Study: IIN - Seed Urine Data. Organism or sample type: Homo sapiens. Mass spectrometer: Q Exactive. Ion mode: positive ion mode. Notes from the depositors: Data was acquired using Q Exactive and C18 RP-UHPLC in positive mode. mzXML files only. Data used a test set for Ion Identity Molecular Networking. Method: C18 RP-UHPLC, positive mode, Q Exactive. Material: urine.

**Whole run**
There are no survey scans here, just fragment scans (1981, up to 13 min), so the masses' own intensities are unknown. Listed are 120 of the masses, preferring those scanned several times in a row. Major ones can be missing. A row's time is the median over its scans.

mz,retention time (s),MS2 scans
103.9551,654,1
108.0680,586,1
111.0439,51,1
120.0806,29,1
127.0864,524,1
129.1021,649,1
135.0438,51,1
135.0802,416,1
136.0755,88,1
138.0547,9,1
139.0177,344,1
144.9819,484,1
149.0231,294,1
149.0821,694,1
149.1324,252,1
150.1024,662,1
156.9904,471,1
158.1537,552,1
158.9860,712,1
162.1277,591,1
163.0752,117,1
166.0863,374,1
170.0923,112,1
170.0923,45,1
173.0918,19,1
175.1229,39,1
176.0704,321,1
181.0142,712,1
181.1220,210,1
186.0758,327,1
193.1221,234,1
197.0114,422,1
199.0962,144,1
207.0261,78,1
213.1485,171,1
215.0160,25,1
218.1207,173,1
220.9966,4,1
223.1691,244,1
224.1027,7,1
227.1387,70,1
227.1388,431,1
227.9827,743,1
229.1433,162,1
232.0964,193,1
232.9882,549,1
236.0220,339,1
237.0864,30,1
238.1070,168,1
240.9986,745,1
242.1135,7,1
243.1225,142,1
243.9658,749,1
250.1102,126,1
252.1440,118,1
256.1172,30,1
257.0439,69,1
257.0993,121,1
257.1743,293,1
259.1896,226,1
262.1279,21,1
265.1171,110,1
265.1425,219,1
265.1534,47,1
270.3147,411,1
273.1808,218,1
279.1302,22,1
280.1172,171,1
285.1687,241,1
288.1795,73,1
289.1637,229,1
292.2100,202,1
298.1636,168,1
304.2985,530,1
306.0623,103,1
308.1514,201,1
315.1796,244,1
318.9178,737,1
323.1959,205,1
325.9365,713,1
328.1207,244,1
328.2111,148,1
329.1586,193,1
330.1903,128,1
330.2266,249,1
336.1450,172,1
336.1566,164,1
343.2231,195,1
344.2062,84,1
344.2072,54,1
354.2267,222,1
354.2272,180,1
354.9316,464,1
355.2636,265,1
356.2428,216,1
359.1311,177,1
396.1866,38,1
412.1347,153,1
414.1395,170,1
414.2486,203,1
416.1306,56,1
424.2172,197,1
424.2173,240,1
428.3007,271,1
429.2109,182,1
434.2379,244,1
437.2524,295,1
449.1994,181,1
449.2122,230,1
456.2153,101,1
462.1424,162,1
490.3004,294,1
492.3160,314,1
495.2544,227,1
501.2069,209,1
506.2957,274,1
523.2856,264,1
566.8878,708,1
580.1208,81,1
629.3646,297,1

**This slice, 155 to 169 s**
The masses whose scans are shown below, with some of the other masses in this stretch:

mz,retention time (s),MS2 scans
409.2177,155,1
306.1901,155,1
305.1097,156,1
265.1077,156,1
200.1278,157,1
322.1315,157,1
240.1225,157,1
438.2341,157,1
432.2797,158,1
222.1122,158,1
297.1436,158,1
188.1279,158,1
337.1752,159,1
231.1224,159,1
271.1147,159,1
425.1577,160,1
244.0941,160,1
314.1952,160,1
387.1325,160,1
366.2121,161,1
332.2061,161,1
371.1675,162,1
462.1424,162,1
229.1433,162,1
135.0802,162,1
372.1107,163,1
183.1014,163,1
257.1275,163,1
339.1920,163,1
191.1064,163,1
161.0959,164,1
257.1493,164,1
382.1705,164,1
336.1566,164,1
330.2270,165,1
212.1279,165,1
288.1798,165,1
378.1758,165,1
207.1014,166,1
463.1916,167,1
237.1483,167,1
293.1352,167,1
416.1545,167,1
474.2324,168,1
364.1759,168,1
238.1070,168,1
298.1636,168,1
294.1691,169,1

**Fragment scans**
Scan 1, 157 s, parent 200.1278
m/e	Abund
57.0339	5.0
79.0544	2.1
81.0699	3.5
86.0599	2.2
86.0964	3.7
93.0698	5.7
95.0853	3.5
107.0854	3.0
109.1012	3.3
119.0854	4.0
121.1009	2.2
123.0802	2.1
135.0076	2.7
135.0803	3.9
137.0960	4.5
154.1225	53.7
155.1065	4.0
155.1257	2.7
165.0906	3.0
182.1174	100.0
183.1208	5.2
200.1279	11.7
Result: Assigned product ions: 182.1174 C10H16NO2+, 154.1225 C9H16NO+, 93.0698 C7H9+, 57.0339 C3H5O+. The ion is C10H18NO3+.

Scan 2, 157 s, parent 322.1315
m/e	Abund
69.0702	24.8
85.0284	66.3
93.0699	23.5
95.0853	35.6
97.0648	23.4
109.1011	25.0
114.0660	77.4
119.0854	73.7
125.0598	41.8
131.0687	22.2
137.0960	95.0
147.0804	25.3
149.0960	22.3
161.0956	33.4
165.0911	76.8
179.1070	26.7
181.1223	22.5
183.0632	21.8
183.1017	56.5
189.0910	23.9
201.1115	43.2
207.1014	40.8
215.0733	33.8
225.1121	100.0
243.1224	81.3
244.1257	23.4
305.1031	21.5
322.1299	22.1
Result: Assigned ions: 243.1224 C12H19O5+, 225.1121 C12H17O4+, 165.0911 C10H13O2+, 137.0960 C9H13O+, 119.0854 C9H11+, 85.0284 C4H5O2+. Ion C13H24NO6S+, likely [M+H]+ of C13H23NO6S; structure open.

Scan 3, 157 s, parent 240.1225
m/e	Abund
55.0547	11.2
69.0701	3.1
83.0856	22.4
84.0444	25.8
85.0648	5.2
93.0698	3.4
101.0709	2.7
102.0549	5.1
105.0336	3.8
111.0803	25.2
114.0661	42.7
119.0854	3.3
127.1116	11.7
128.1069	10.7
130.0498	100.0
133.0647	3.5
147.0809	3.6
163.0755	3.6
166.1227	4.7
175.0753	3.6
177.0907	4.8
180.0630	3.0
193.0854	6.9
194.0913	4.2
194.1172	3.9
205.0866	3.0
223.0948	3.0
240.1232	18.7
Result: The ion is C12H18NO4+.
Possible structures for C12H19NO5 [M+H-H2O]+ (probability):
  0.33 2-[[(E)-hept-2-enoyl]amino]pentanedioic acid, CCCCC=CC(=O)NC(CCC(=O)O)C(=O)O
  0.67 something else

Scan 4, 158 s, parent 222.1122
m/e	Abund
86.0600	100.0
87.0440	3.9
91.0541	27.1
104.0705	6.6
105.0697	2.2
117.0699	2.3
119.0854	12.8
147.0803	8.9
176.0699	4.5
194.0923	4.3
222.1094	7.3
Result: Likely 4-[(2-phenylacetyl)amino]butanoic acid, O=C(O)CCCNC(=O)Cc1ccccc1 (C12H15NO3, [M+H]+). Likely class: Carboxylic acids and derivatives.
Possible structures for C12H15NO3 [M+H]+ (probability):
  0.73 4-[(2-phenylacetyl)amino]butanoic acid, O=C(O)CCCNC(=O)Cc1ccccc1
  0.27 something else

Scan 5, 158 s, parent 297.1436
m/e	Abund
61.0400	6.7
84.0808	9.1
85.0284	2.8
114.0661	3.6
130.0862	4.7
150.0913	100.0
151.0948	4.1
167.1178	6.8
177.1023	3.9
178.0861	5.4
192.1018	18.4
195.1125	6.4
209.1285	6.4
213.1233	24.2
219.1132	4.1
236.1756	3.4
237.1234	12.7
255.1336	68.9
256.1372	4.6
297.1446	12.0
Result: Ion formula probably C14H21N2O5+.

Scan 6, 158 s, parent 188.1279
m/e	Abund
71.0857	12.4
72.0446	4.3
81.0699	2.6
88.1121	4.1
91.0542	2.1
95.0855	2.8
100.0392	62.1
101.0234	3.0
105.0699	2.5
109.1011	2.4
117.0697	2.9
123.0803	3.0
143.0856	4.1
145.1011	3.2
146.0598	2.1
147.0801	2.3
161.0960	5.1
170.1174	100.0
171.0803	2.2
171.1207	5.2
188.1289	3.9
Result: Ion C9H18NO3+, likely [M+H]+ of C9H17NO3; structure open.

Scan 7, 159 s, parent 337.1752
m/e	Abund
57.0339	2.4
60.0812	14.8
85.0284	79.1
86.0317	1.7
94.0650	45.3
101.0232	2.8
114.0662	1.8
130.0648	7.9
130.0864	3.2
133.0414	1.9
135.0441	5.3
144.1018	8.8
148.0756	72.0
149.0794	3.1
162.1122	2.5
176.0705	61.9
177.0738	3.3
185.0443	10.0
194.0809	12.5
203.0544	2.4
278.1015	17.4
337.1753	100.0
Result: Peaks explained: 278.1015 C14H16NO5+, 176.0705 C10H10NO2+, 148.0756 C9H10NO+, 94.0650 C6H8N+, 85.0284 C4H5O2+, 60.0812 C3H10N+. Ion C17H25N2O5+, likely [M+H]+ of C17H24N2O5; structure open.
Possible structures for C17H24N2O5 [M+H]+ (probability):
  0.22 C[N+](C)(C)CC(CC(=O)[O-])OC(=O)CCC(=O)Nc1ccccc1 (in silico)
  0.78 something else

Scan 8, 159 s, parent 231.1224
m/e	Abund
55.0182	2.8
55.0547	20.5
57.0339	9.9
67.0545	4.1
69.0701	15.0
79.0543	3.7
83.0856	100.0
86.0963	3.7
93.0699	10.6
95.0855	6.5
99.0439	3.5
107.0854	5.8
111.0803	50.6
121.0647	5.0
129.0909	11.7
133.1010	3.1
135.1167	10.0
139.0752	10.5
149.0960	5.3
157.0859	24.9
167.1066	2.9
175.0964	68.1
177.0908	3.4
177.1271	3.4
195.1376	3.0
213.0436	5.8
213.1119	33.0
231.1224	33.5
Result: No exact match. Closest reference: Suberyl glycine, O=C(O)CCCCCCC(O)=NCC(=O)O ([M+H]+ 232.1179), shifted by -0.9952 (+CH -N). Formula C11H18O5, [M+H]+. The scaffold is a hypothesis.

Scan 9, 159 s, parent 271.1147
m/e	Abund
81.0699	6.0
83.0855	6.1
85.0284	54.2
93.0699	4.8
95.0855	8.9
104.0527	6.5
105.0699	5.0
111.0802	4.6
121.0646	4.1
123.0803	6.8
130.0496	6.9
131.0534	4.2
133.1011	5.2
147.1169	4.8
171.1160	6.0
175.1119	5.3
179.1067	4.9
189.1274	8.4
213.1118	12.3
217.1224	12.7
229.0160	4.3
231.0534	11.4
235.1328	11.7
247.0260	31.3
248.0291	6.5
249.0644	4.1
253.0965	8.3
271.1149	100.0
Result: Ion formula probably C11H20NaO6+. Another ion of the same compound would help confirm this.

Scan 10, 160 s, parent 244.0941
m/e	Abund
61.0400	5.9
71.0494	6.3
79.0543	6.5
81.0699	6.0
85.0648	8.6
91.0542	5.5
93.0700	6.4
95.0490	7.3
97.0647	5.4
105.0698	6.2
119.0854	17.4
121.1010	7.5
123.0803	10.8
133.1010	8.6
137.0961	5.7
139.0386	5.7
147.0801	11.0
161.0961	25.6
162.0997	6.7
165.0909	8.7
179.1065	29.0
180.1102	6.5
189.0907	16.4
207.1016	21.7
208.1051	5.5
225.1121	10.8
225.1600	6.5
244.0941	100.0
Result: Elutes with scan 4, and the two masses fit one molecule, C12H15NO3, as [M+H]+ there and [M+Na]+ here. So this ion is probably C12H15NNaO3+.

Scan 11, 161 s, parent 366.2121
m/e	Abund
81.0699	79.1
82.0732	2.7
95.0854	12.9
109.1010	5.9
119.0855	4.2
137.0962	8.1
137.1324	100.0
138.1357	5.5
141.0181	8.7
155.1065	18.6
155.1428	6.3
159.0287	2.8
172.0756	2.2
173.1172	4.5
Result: Assigned product ions: 155.1065 C9H15O2+, 137.1324 C10H17+, 95.0854 C7H11+, 81.0699 C6H9+. Ion C16H32NO8+, likely [M+NH4]+ of C16H28O8; structure open.

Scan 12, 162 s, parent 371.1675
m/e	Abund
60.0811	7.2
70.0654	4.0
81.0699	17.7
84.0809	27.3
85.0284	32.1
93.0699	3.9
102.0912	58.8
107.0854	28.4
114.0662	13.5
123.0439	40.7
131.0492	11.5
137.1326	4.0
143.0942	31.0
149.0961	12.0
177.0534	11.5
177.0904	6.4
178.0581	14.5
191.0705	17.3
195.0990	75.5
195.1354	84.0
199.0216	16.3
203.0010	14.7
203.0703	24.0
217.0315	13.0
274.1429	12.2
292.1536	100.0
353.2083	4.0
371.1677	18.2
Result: Appears at about the same time as scan 11, and the two masses fit one molecule, C16H28O8, as [M+NH4]+ there and [M+Na]+ here. From this scan alone: Neutral losses: C6H8O6 to 195.1354. Small ions: 123.0439 C7H7O2+, 107.0854 C8H11+, 102.0912 C5H12NO+, 85.0284 C4H5O2+, 84.0809 C5H10N+.

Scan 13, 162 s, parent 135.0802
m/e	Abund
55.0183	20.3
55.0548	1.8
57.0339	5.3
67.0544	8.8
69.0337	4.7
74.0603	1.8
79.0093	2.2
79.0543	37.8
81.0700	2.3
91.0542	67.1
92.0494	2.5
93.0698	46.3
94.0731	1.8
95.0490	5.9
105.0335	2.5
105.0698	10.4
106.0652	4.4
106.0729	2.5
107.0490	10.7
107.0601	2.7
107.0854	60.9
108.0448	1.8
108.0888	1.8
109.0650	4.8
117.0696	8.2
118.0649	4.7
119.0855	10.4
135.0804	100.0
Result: Peaks explained: 107.0854 C8H11+, 93.0698 C7H9+, 91.0542 C7H7+, 79.0543 C6H7+. The ion is C9H11O+.

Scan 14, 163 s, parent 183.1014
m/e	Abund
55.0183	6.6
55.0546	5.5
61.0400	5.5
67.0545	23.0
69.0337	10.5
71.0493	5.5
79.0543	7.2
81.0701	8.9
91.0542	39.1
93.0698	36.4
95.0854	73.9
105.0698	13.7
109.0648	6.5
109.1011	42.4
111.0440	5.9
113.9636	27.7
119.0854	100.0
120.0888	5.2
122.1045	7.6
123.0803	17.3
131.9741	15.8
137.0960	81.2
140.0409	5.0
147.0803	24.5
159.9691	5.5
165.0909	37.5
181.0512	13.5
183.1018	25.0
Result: Ion C10H15O3+, likely [M+H]+ of C10H14O3; structure open.

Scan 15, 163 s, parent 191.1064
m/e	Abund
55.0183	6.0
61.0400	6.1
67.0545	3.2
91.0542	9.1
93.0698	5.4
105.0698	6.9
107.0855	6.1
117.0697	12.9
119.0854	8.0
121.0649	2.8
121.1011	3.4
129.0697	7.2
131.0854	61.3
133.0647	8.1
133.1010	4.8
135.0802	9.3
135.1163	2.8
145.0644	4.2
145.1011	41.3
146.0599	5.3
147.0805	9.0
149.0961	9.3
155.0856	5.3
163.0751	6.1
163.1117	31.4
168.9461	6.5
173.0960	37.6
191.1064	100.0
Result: Assigned ions: 173.0960 C12H13O+, 145.1011 C11H13+, 131.0854 C10H11+. The ion is C12H15O2+.

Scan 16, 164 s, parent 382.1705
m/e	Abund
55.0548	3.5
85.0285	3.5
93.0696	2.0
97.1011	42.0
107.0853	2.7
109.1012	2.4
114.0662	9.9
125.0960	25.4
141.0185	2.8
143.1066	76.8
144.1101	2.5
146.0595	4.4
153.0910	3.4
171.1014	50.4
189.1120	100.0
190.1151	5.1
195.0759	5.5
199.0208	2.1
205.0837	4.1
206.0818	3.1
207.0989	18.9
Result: Peaks explained: 189.1120 C9H17O4+, 171.1014 C9H15O3+, 143.1066 C8H15O2+, 97.1011 C7H13+. Ion C15H28NO10+, likely [M+NH4]+ of C15H24O10; structure open.

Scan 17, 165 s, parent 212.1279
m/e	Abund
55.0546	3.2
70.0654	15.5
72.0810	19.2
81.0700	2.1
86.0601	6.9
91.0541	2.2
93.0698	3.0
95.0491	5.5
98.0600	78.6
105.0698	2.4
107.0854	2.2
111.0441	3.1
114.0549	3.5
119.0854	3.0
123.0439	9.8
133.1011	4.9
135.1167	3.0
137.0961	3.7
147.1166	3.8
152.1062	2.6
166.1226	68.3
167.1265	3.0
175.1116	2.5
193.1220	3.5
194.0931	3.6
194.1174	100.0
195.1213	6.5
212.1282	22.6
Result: Assigned ions: 194.1174 C11H16NO2+, 98.0600 C5H8NO+. Ion C11H18NO3+, likely [M+H]+ of C11H17NO3; structure open.

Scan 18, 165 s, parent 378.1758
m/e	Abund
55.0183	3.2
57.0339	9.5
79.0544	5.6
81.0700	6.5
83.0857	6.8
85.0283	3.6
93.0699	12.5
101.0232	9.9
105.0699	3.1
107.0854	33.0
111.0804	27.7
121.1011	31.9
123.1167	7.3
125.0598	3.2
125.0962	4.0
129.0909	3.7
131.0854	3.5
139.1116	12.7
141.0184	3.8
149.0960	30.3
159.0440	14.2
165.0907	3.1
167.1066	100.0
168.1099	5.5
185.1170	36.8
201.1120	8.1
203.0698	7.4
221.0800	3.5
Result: Ion C16H28NO9+, likely [M+NH4]+ of C16H24O9; structure open.

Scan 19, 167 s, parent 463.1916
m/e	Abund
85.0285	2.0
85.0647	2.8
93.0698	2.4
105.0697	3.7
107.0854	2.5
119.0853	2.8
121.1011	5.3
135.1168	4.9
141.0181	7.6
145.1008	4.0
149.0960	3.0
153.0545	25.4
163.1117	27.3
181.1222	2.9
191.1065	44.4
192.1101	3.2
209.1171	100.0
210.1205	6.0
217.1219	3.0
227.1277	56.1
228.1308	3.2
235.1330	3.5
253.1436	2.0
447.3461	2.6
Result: Ranked ion formulas (unconfirmed): C19H31N2O11+, score 0.76. If right, neutral C19H30N2O11, [M+H]+. Under C19H31N2O11+: fragments: 227.1277 C12H19O4+, 209.1171 C12H17O3+, 191.1065 C12H15O2+, 163.1117 C11H15O+, 153.0545 C8H9O3+, 141.0181 C6H5O4+.

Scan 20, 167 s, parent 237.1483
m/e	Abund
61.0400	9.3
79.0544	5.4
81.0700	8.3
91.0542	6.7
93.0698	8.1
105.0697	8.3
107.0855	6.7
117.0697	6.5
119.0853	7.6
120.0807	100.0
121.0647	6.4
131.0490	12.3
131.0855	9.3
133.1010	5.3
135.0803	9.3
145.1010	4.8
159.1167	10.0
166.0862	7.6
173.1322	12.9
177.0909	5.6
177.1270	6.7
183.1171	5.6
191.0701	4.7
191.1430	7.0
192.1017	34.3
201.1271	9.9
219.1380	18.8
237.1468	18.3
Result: Neutral losses: H2O to 219.1380, CH2O2 + H2O to 173.1322. Small ions: 173.1322 C13H17+, 159.1167 C12H15+, 135.0803 C9H11O+, 131.0855 C10H11+, 105.0697 C8H9+.

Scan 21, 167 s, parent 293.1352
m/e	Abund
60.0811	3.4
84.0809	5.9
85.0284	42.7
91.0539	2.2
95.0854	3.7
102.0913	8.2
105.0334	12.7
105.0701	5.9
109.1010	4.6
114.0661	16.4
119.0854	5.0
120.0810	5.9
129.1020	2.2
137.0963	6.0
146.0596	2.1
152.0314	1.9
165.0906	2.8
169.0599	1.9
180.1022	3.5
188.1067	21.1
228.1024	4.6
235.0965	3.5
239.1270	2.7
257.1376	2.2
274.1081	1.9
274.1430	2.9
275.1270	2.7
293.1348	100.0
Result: Small ions: 137.0963 C9H13O+, 114.0661 C4H8N3O+, 102.0913 C5H12NO+, 85.0284 C4H5O2+, 84.0809 C5H10N+.

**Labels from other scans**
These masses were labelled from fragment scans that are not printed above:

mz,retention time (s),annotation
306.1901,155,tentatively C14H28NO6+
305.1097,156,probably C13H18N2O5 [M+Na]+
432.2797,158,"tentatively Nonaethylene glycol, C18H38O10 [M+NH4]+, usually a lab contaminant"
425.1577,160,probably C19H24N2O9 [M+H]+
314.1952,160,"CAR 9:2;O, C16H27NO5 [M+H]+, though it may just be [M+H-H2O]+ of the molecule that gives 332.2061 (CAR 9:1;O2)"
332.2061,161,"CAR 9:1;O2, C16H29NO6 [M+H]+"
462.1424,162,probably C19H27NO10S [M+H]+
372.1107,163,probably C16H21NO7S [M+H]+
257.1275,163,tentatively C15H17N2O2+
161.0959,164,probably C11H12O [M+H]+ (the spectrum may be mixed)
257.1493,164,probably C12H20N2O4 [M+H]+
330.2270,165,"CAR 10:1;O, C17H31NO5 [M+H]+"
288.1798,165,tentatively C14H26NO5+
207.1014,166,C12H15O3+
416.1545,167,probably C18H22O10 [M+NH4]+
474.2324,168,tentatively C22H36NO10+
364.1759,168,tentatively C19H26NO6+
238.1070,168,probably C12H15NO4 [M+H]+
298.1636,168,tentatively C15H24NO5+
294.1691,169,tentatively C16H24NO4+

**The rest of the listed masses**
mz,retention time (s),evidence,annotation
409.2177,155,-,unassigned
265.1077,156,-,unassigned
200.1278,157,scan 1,C10H18NO3+
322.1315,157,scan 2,probably C13H23NO6S [M+H]+
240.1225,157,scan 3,C12H18NO4+
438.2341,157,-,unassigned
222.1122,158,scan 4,"likely 4-[(2-phenylacetyl)amino]butanoic acid, C12H15NO3 [M+H]+"
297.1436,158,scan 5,tentatively C14H21N2O5+
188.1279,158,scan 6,probably C9H17NO3 [M+H]+
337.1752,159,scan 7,probably C17H24N2O5 [M+H]+
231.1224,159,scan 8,probably C11H18O5 [M+H]+
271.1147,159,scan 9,tentatively C11H20NaO6+
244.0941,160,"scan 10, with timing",probably [M+Na]+ of the molecule that gives 222.1122 (likely 4-[(2-phenylacetyl)amino]butanoic acid)
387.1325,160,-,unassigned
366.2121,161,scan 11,probably C16H28O8 [M+NH4]+
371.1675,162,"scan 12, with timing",probably [M+Na]+ of the molecule that gives 366.2121 (C16H28O8)
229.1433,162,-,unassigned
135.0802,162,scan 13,C9H11O+
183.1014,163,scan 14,probably C10H14O3 [M+H]+
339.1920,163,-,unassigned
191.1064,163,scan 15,C12H15O2+
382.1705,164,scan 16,probably C15H24O10 [M+NH4]+
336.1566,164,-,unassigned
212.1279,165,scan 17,probably C11H17NO3 [M+H]+
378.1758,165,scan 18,probably C16H24O9 [M+NH4]+
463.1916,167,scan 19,unassigned
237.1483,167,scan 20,unassigned
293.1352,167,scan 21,unassigned

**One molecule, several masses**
- At 158 s, 2 masses probably come from one molecule, likely 4-[(2-phenylacetyl)amino]butanoic acid (C12H15NO3): 222.1122 [M+H]+ and 244.0941 [M+Na]+.
- At 161 s, 2 masses probably come from one molecule, C16H28O8: 366.2121 [M+NH4]+ and 371.1675 [M+Na]+.